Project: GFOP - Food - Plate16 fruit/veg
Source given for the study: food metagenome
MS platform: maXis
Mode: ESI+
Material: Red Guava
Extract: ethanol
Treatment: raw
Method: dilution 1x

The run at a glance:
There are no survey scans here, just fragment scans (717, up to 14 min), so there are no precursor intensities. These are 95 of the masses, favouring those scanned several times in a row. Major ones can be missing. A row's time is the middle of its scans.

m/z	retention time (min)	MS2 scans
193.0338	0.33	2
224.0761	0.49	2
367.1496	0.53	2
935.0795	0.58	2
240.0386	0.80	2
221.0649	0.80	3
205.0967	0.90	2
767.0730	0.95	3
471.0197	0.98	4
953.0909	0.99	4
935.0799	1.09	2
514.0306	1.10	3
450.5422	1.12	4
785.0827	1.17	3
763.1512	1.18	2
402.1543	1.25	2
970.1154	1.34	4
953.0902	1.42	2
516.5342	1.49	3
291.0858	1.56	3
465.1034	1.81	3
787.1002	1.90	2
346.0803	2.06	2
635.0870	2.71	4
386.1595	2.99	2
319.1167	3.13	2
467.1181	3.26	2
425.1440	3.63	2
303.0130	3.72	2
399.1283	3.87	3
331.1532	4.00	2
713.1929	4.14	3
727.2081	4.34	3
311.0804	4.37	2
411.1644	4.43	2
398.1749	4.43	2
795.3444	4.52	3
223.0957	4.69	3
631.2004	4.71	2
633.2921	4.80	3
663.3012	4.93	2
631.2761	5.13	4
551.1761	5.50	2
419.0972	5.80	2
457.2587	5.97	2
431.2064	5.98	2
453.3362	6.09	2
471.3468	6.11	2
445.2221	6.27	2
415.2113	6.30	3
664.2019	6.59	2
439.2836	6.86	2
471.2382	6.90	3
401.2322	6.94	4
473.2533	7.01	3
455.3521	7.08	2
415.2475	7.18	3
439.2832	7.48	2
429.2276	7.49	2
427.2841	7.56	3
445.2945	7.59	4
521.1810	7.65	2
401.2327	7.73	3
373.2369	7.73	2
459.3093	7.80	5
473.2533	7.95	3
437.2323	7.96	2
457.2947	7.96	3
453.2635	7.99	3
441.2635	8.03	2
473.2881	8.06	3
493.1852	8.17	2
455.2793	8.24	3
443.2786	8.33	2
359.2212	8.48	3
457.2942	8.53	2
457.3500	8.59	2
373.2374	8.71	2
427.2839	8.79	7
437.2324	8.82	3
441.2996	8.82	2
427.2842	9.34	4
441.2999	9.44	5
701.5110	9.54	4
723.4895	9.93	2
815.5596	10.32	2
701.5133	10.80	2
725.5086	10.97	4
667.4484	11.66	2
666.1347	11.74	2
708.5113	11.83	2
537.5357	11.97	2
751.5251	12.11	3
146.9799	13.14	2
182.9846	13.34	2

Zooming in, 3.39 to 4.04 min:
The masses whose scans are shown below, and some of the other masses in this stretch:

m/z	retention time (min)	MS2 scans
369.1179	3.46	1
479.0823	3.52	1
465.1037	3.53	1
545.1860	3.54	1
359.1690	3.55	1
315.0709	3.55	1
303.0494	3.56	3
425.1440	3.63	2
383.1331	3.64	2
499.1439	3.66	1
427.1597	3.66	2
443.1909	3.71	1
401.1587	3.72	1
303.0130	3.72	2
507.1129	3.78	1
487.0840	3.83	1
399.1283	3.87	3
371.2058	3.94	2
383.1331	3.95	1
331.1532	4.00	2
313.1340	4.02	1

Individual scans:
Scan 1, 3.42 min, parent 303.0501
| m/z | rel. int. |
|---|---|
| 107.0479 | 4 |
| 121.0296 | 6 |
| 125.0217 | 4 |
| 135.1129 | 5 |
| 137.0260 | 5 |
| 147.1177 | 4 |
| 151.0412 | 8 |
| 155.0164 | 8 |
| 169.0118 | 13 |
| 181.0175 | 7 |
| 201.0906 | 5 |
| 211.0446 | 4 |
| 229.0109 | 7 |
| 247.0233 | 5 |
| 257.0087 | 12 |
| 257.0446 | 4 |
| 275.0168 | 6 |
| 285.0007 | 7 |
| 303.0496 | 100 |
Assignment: Best ion formula, uncertain: C15H11O7+.

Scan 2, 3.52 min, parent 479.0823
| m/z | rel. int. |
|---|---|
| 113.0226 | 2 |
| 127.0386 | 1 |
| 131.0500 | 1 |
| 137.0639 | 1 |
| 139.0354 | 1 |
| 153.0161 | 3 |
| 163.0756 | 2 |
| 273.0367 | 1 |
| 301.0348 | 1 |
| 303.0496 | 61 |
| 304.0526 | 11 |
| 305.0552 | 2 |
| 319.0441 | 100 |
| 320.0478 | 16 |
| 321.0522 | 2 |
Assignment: Tentatively Quercetin-3-O-glucuronide, O=C(O)C1OC(Oc2c(-c3ccc(O)c(O)c3)oc3cc(O)cc(O)c3c2=O)C(O)C(O)C1O or a related isomer (C21H18O13, [M+H]+). Confidence 0.54. Likely class: Flavonoids.
Peak formulas, by exact mass:
- m/z 319.0441 C15H11O8+
- m/z 303.0496 C15H11O7+

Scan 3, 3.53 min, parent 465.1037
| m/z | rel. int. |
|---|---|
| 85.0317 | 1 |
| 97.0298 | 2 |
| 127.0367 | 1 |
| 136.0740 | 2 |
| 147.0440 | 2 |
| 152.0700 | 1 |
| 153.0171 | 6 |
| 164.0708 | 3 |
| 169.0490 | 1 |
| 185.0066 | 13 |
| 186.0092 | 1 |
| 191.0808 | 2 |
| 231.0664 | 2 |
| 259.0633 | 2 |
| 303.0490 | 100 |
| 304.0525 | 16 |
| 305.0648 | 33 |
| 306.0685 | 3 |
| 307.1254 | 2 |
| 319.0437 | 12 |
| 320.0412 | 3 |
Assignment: Best ion formula, uncertain: C21H21O12+. Confidence 0.87. Likely class: Flavonoids.
Possible structures (probability):
- Delphinidin 3-galactoside, [O-]c1c(O)cc(-c2[o+]c3cc(O)cc(O)c3cc2OC2OC(CO)C(O)C(O)C2O)cc1O as [M+H]+ (11%)
- Hyperoside, O=c1c(OC2OC(CO)C(O)C(O)C2O)c(-c2ccc(O)c(O)c2)oc2cc(O)cc(O)c12 as [M+H]+ (8%)
- Delphinidin 3-galactoside, OCC1OC(Oc2cc3c(O)cc(O)cc3[o+]c2-c2cc(O)c(O)c(O)c2)C(O)C(O)C1O as [M]+ (6%)
- Isoquercitroside, O=c1c(OC2OC(C(O)CO)C(O)C2O)c(-c2ccc(O)c(O)c2)oc2cc(O)cc(O)c12 as [M+H]+ (6%)
- not listed (69%)
Peak formulas, by exact mass:
- m/z 319.0437 C15H11O8+
- m/z 305.0648 C15H13O7+
- m/z 303.0490 C15H11O7+
- m/z 153.0171 C7H5O4+

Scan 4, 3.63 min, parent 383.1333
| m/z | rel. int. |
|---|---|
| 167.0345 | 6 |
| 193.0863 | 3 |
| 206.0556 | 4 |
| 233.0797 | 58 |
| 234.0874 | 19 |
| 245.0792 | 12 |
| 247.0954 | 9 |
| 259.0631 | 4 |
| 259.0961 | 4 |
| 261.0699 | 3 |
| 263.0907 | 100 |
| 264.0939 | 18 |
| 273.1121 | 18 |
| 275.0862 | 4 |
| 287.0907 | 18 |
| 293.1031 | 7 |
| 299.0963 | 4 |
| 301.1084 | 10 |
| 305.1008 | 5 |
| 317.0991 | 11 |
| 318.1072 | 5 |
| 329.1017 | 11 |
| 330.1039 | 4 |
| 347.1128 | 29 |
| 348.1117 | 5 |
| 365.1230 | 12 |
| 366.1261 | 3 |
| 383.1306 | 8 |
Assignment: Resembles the [M+H]+ spectrum of Isobiflorin (Cc1cc(=O)c2c(O)cc(O)c(C3OC(CO)C(O)C(O)C3O)c2o1, m/z 355.1024); the precursor differs by +C2H4. Ion C18H23O9+, neutral C18H22O9. Treat the relationship as a lead only.
Peak formulas, by exact mass:
- m/z 383.1306 C18H23O9+ (precursor)
- m/z 365.1230 C18H21O8+
- m/z 347.1128 C18H19O7+
- m/z 329.1017 C18H17O6+
- m/z 305.1008 C16H17O6+
- m/z 287.0907 C16H15O5+
- m/z 273.1121 C16H17O4+
- m/z 263.0907 C14H15O5+
- m/z 259.0961 C15H15O4+
- m/z 247.0954 C14H15O4+
- m/z 245.0792 C14H13O4+
- m/z 234.0874 C13H14O4+•
- m/z 233.0797 C13H13O4+
- m/z 193.0863 C11H13O3+

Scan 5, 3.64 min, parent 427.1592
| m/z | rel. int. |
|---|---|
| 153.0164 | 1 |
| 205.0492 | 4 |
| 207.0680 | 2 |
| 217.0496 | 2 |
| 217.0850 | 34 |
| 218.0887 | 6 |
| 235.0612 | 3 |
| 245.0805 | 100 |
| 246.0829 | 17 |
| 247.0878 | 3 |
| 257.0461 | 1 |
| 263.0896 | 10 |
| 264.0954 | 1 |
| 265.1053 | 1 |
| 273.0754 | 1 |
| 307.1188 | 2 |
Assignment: Best ion formula, uncertain: C20H27O10+. Confidence 0.54.
Peak formulas, by exact mass:
- m/z 245.0805 C14H13O4+
- m/z 217.0850 C13H13O3+

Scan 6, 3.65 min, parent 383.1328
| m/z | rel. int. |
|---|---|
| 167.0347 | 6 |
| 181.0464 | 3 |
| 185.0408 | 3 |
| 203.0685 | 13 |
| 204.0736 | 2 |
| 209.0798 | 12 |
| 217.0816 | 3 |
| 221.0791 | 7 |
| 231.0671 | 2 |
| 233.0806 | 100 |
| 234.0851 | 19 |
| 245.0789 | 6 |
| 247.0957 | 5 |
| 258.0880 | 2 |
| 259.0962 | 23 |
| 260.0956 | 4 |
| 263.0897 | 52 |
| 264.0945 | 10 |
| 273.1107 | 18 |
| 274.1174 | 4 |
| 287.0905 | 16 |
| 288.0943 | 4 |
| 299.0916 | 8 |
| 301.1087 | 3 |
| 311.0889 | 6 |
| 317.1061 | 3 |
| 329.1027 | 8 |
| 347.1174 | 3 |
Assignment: Likely formula C18H22O9 ([M+H]+, ion C18H23O9+). Confidence 0.97. Likely class: Organooxygen compounds.
Possible structures for C18H22O9 [M+H]+ (probability):
- CC(C)c1cc(=O)c2c(O)cc(O)c(C3OC(CO)C(O)C(O)C3O)c2o1 (10%)
- CC(C)c1cc(=O)c2c(O)c(C3OC(CO)C(O)C(O)C3O)c(O)cc2o1 (4%)
- not listed (86%)
Peak formulas, by exact mass:
- m/z 329.1027 C18H17O6+
- m/z 299.0916 C17H15O5+
- m/z 287.0905 C16H15O5+
- m/z 273.1107 C16H17O4+
- m/z 263.0897 C14H15O5+
- m/z 259.0962 C15H15O4+
- m/z 247.0957 C14H15O4+
- m/z 233.0806 C13H13O4+
- m/z 209.0798 C11H13O4+

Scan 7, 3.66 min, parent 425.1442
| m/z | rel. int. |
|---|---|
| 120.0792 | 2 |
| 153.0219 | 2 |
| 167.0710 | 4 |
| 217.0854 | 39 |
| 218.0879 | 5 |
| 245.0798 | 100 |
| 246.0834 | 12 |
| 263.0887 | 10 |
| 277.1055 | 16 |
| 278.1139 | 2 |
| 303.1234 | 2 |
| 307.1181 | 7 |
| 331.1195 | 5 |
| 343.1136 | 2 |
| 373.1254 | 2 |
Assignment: Likely formula C20H24O10 ([M+H]+, ion C20H25O10+). Confidence 0.76.
Peak formulas, by exact mass:
- m/z 307.1181 C16H19O6+
- m/z 277.1055 C15H17O5+
- m/z 245.0798 C14H13O4+
- m/z 217.0854 C13H13O3+

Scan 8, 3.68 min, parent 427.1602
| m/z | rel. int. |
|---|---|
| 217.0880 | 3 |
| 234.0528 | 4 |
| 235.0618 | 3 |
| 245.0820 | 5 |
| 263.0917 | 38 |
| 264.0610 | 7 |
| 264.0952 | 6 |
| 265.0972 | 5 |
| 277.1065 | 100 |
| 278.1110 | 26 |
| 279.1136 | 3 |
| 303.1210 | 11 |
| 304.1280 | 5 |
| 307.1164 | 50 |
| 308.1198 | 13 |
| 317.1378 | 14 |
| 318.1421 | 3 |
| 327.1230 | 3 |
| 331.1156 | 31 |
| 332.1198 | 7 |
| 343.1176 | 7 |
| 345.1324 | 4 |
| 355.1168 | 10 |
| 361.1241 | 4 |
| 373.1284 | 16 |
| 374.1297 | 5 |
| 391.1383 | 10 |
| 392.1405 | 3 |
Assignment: Neutral losses: 2 H2O to 391.1383, 3 H2O to 373.1284.

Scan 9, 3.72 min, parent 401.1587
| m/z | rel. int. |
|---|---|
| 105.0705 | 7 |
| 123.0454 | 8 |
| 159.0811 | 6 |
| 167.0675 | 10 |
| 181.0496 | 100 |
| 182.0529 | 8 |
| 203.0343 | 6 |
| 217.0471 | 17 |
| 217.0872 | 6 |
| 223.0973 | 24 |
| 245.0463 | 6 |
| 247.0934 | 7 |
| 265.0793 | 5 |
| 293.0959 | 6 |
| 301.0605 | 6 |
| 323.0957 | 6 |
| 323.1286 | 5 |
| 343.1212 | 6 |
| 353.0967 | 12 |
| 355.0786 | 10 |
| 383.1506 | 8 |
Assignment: Best ion formula, uncertain: C22H25O7+. Confidence 0.83.
Peak formulas, by exact mass:
- m/z 323.1286 C20H19O4+
- m/z 203.0343 C11H7O4+
- m/z 181.0496 C9H9O4+
- m/z 159.0811 C11H11O+
- m/z 105.0705 C8H9+

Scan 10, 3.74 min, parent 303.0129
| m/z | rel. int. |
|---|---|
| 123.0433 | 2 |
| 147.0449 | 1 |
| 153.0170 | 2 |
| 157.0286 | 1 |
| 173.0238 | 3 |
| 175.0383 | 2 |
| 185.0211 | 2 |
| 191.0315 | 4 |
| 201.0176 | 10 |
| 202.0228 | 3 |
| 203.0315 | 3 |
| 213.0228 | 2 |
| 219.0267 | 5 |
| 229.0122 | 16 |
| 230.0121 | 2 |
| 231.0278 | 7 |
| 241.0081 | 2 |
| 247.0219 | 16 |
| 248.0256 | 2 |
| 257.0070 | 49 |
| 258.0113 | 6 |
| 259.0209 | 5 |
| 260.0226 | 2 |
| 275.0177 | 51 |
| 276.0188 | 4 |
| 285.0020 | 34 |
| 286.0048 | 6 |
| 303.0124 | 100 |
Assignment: C14H6O8, seen as [M+H]+. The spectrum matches Ellagic acid, Oc1cc2c(=O)oc3c(O)c(O)cc4c(=O)oc(c1O)c2c34 (MSI level 2). (Tannins).
Peak formulas, by exact mass:
- m/z 303.0124 C14H7O8+ (precursor)
- m/z 275.0177 C13H7O7+
- m/z 231.0278 C12H7O5+

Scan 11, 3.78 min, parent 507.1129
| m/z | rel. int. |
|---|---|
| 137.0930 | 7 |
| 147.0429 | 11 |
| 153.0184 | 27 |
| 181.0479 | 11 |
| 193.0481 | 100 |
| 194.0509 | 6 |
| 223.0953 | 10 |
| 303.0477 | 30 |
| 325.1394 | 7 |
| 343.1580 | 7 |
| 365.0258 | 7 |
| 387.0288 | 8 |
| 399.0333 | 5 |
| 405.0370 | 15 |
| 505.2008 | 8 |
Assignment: Likely formula C23H22O13 ([M+H]+, ion C23H23O13+).

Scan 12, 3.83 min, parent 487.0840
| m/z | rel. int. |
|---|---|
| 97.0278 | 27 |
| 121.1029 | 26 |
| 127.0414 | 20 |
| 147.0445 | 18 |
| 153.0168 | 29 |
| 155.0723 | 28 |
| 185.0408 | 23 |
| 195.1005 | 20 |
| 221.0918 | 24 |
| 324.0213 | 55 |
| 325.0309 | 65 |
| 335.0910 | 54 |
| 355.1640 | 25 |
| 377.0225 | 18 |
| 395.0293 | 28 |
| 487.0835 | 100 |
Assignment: Likely formula C21H20O12 ([M+Na]+, ion C21H20NaO12+).

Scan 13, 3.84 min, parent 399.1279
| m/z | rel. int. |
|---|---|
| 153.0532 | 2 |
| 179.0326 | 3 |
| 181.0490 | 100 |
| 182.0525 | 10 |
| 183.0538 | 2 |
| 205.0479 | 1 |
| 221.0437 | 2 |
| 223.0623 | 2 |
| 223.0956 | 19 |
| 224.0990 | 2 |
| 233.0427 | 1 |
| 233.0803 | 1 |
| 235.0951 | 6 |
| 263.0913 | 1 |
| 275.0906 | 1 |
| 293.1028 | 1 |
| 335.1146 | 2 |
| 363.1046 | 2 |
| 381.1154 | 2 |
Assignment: Best ion formula, uncertain: C18H23O10+. Confidence 0.76.
Peak formulas, by exact mass:
- m/z 235.0951 C13H15O4+
- m/z 223.0956 C12H15O4+
- m/z 181.0490 C9H9O4+

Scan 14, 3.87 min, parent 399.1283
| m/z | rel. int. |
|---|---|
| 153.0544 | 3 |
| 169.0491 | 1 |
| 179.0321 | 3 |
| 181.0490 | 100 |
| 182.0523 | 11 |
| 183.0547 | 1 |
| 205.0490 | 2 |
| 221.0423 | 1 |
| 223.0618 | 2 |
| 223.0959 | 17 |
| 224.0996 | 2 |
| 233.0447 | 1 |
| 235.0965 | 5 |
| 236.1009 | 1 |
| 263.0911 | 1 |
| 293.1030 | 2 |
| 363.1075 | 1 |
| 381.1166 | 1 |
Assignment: Best ion formula, uncertain: C18H23O10+. Confidence 0.76.
Peak formulas, by exact mass:
- m/z 235.0965 C13H15O4+
- m/z 223.0959 C12H15O4+
- m/z 181.0490 C9H9O4+

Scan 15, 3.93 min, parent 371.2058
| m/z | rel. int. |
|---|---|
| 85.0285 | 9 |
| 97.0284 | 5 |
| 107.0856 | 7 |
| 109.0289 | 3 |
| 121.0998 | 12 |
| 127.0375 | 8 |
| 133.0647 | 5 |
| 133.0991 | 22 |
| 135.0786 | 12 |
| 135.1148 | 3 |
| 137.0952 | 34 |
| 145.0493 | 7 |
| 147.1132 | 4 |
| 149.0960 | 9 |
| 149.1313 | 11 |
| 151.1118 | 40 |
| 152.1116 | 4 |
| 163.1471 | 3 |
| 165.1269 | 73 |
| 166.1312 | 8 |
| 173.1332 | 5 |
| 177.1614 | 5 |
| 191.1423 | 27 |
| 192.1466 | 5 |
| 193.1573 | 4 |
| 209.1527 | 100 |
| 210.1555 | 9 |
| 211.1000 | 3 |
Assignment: Likely formula C19H30O7 ([M+H]+, ion C19H31O7+). Confidence 0.89.
Peak formulas, by exact mass:
- m/z 209.1527 C13H21O2+
- m/z 191.1423 C13H19O+
- m/z 165.1269 C11H17O+
- m/z 151.1118 C10H15O+
- m/z 149.1313 C11H17+
- m/z 149.0960 C10H13O+
- m/z 145.0493 C6H9O4+
- m/z 137.0952 C9H13O+
- m/z 133.0647 C9H9O+
- m/z 107.0856 C8H11+
- m/z 97.0284 C5H5O2+
- m/z 85.0285 C4H5O2+

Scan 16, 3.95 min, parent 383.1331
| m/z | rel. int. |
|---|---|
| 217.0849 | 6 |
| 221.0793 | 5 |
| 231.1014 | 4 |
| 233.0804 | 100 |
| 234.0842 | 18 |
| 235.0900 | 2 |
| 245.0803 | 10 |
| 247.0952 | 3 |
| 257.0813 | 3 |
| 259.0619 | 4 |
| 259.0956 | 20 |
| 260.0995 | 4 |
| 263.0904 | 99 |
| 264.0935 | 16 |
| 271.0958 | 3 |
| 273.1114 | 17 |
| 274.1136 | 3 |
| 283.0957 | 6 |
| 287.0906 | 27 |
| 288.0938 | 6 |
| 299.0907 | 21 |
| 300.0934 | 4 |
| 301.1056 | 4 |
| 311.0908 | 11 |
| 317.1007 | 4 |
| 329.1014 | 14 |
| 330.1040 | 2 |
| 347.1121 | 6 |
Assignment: Likely formula C18H22O9 ([M+H]+, ion C18H23O9+). Confidence 0.99. Likely class: Organooxygen compounds.
Possible structures for C18H22O9 [M+H]+ (probability):
- CC(C)c1cc(=O)c2c(O)cc(O)c(C3OC(CO)C(O)C(O)C3O)c2o1 (10%)
- CC(C)c1cc(=O)c2c(O)c(C3OC(CO)C(O)C(O)C3O)c(O)cc2o1 (4%)
- not listed (86%)
Peak formulas, by exact mass:
- m/z 347.1121 C18H19O7+
- m/z 329.1014 C18H17O6+
- m/z 311.0908 C18H15O5+
- m/z 301.1056 C17H17O5+
- m/z 299.0907 C17H15O5+
- m/z 287.0906 C16H15O5+
- m/z 283.0957 C17H15O4+
- m/z 273.1114 C16H17O4+
- m/z 263.0904 C14H15O5+
- m/z 259.0956 C15H15O4+
- m/z 245.0803 C14H13O4+
- m/z 233.0804 C13H13O4+
- m/z 217.0849 C13H13O3+

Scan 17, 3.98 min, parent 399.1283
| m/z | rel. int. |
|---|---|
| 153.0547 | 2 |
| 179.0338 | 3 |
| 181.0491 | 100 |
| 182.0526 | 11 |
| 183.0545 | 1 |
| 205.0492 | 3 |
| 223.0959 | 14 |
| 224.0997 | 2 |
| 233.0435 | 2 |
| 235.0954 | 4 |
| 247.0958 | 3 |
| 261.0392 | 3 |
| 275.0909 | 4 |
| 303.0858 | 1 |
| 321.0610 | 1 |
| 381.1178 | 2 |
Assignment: Best ion formula, uncertain: C18H23O10+. Confidence 0.76.
Peak formulas, by exact mass:
- m/z 223.0959 C12H15O4+
- m/z 181.0491 C9H9O4+

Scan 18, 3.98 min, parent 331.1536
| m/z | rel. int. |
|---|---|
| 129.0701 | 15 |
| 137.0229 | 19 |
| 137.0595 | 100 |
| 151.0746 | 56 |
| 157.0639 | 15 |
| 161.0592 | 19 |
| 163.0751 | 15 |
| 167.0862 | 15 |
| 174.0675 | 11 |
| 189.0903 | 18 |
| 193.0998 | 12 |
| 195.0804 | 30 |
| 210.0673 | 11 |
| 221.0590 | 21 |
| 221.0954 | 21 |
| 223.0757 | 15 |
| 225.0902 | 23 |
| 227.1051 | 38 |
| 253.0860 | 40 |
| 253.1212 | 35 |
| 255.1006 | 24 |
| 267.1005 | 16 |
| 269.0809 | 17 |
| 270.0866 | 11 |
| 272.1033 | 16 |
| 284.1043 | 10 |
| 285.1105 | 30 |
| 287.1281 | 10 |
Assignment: Ion formula C19H23O5+; adduct and structure open. Confidence 1.00.
Peak formulas, by exact mass:
- m/z 287.1281 C17H19O4+
- m/z 285.1105 C17H17O4+
- m/z 284.1043 C17H16O4+•
- m/z 272.1033 C16H16O4+•
- m/z 269.0809 C16H13O4+
- m/z 267.1005 C17H15O3+
- m/z 255.1006 C16H15O3+
- m/z 253.1212 C17H17O2+
- m/z 253.0860 C16H13O3+
- m/z 225.0902 C15H13O2+
- m/z 221.0954 C16H13O+
- m/z 210.0673 C14H10O2+•
- m/z 195.0804 C14H11O+
- m/z 189.0903 C12H13O2+
- m/z 174.0675 C11H10O2+•
- m/z 167.0862 C13H11+
- m/z 163.0751 C10H11O2+
- m/z 161.0592 C10H9O2+
- m/z 157.0639 C11H9O+
- m/z 151.0746 C9H11O2+
- m/z 137.0595 C8H9O2+
- m/z 137.0229 C7H5O3+
- m/z 129.0701 C10H9+

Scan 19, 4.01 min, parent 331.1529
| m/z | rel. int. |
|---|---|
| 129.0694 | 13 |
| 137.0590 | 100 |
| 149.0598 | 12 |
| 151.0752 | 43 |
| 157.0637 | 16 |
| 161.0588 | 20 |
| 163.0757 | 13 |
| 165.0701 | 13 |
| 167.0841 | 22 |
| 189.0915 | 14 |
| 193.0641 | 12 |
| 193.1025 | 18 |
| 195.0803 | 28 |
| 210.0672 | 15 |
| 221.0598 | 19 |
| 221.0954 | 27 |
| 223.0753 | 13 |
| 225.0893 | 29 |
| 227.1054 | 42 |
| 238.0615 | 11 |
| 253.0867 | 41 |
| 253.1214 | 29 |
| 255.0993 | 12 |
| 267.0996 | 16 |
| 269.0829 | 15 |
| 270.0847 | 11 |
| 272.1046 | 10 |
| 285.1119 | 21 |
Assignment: Ion formula C19H23O5+; adduct and structure open. Confidence 1.00.
Peak formulas, by exact mass:
- m/z 285.1119 C17H17O4+
- m/z 272.1046 C16H16O4+•
- m/z 253.1214 C17H17O2+
- m/z 253.0867 C16H13O3+
- m/z 227.1054 C15H15O2+
- m/z 221.0954 C16H13O+
- m/z 210.0672 C14H10O2+•
- m/z 195.0803 C14H11O+
- m/z 189.0915 C12H13O2+
- m/z 165.0701 C13H9+
- m/z 163.0757 C10H11O2+
- m/z 161.0588 C10H9O2+
- m/z 157.0637 C11H9O+
- m/z 151.0752 C9H11O2+
- m/z 149.0598 C9H9O2+
- m/z 137.0590 C8H9O2+
- m/z 129.0694 C10H9+

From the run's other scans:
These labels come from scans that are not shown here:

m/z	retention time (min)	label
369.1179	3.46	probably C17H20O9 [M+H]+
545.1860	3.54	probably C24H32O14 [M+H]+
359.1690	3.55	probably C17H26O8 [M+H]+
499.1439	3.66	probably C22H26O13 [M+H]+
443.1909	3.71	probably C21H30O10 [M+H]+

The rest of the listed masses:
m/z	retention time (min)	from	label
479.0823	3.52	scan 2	tentatively Quercetin-3-O-glucuronide or an isomer, C21H18O13 [M+H]+
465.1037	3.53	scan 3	tentatively C21H21O12+
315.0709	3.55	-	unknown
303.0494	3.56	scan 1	tentatively C15H11O7+
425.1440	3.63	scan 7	probably C20H24O10 [M+H]+
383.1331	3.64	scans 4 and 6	probably C18H22O9 [M+H]+
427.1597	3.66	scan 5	tentatively C20H27O10+
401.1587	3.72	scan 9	tentatively C22H25O7+
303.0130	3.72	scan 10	putatively Ellagic acid, C14H6O8 [M+H]+
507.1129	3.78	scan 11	probably C23H22O13 [M+H]+
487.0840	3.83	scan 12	probably C21H20O12 [M+Na]+
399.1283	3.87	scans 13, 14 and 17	tentatively C18H23O10+
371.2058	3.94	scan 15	probably C19H30O7 [M+H]+
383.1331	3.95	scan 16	probably C18H22O9 [M+H]+
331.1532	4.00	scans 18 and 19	C19H23O5+
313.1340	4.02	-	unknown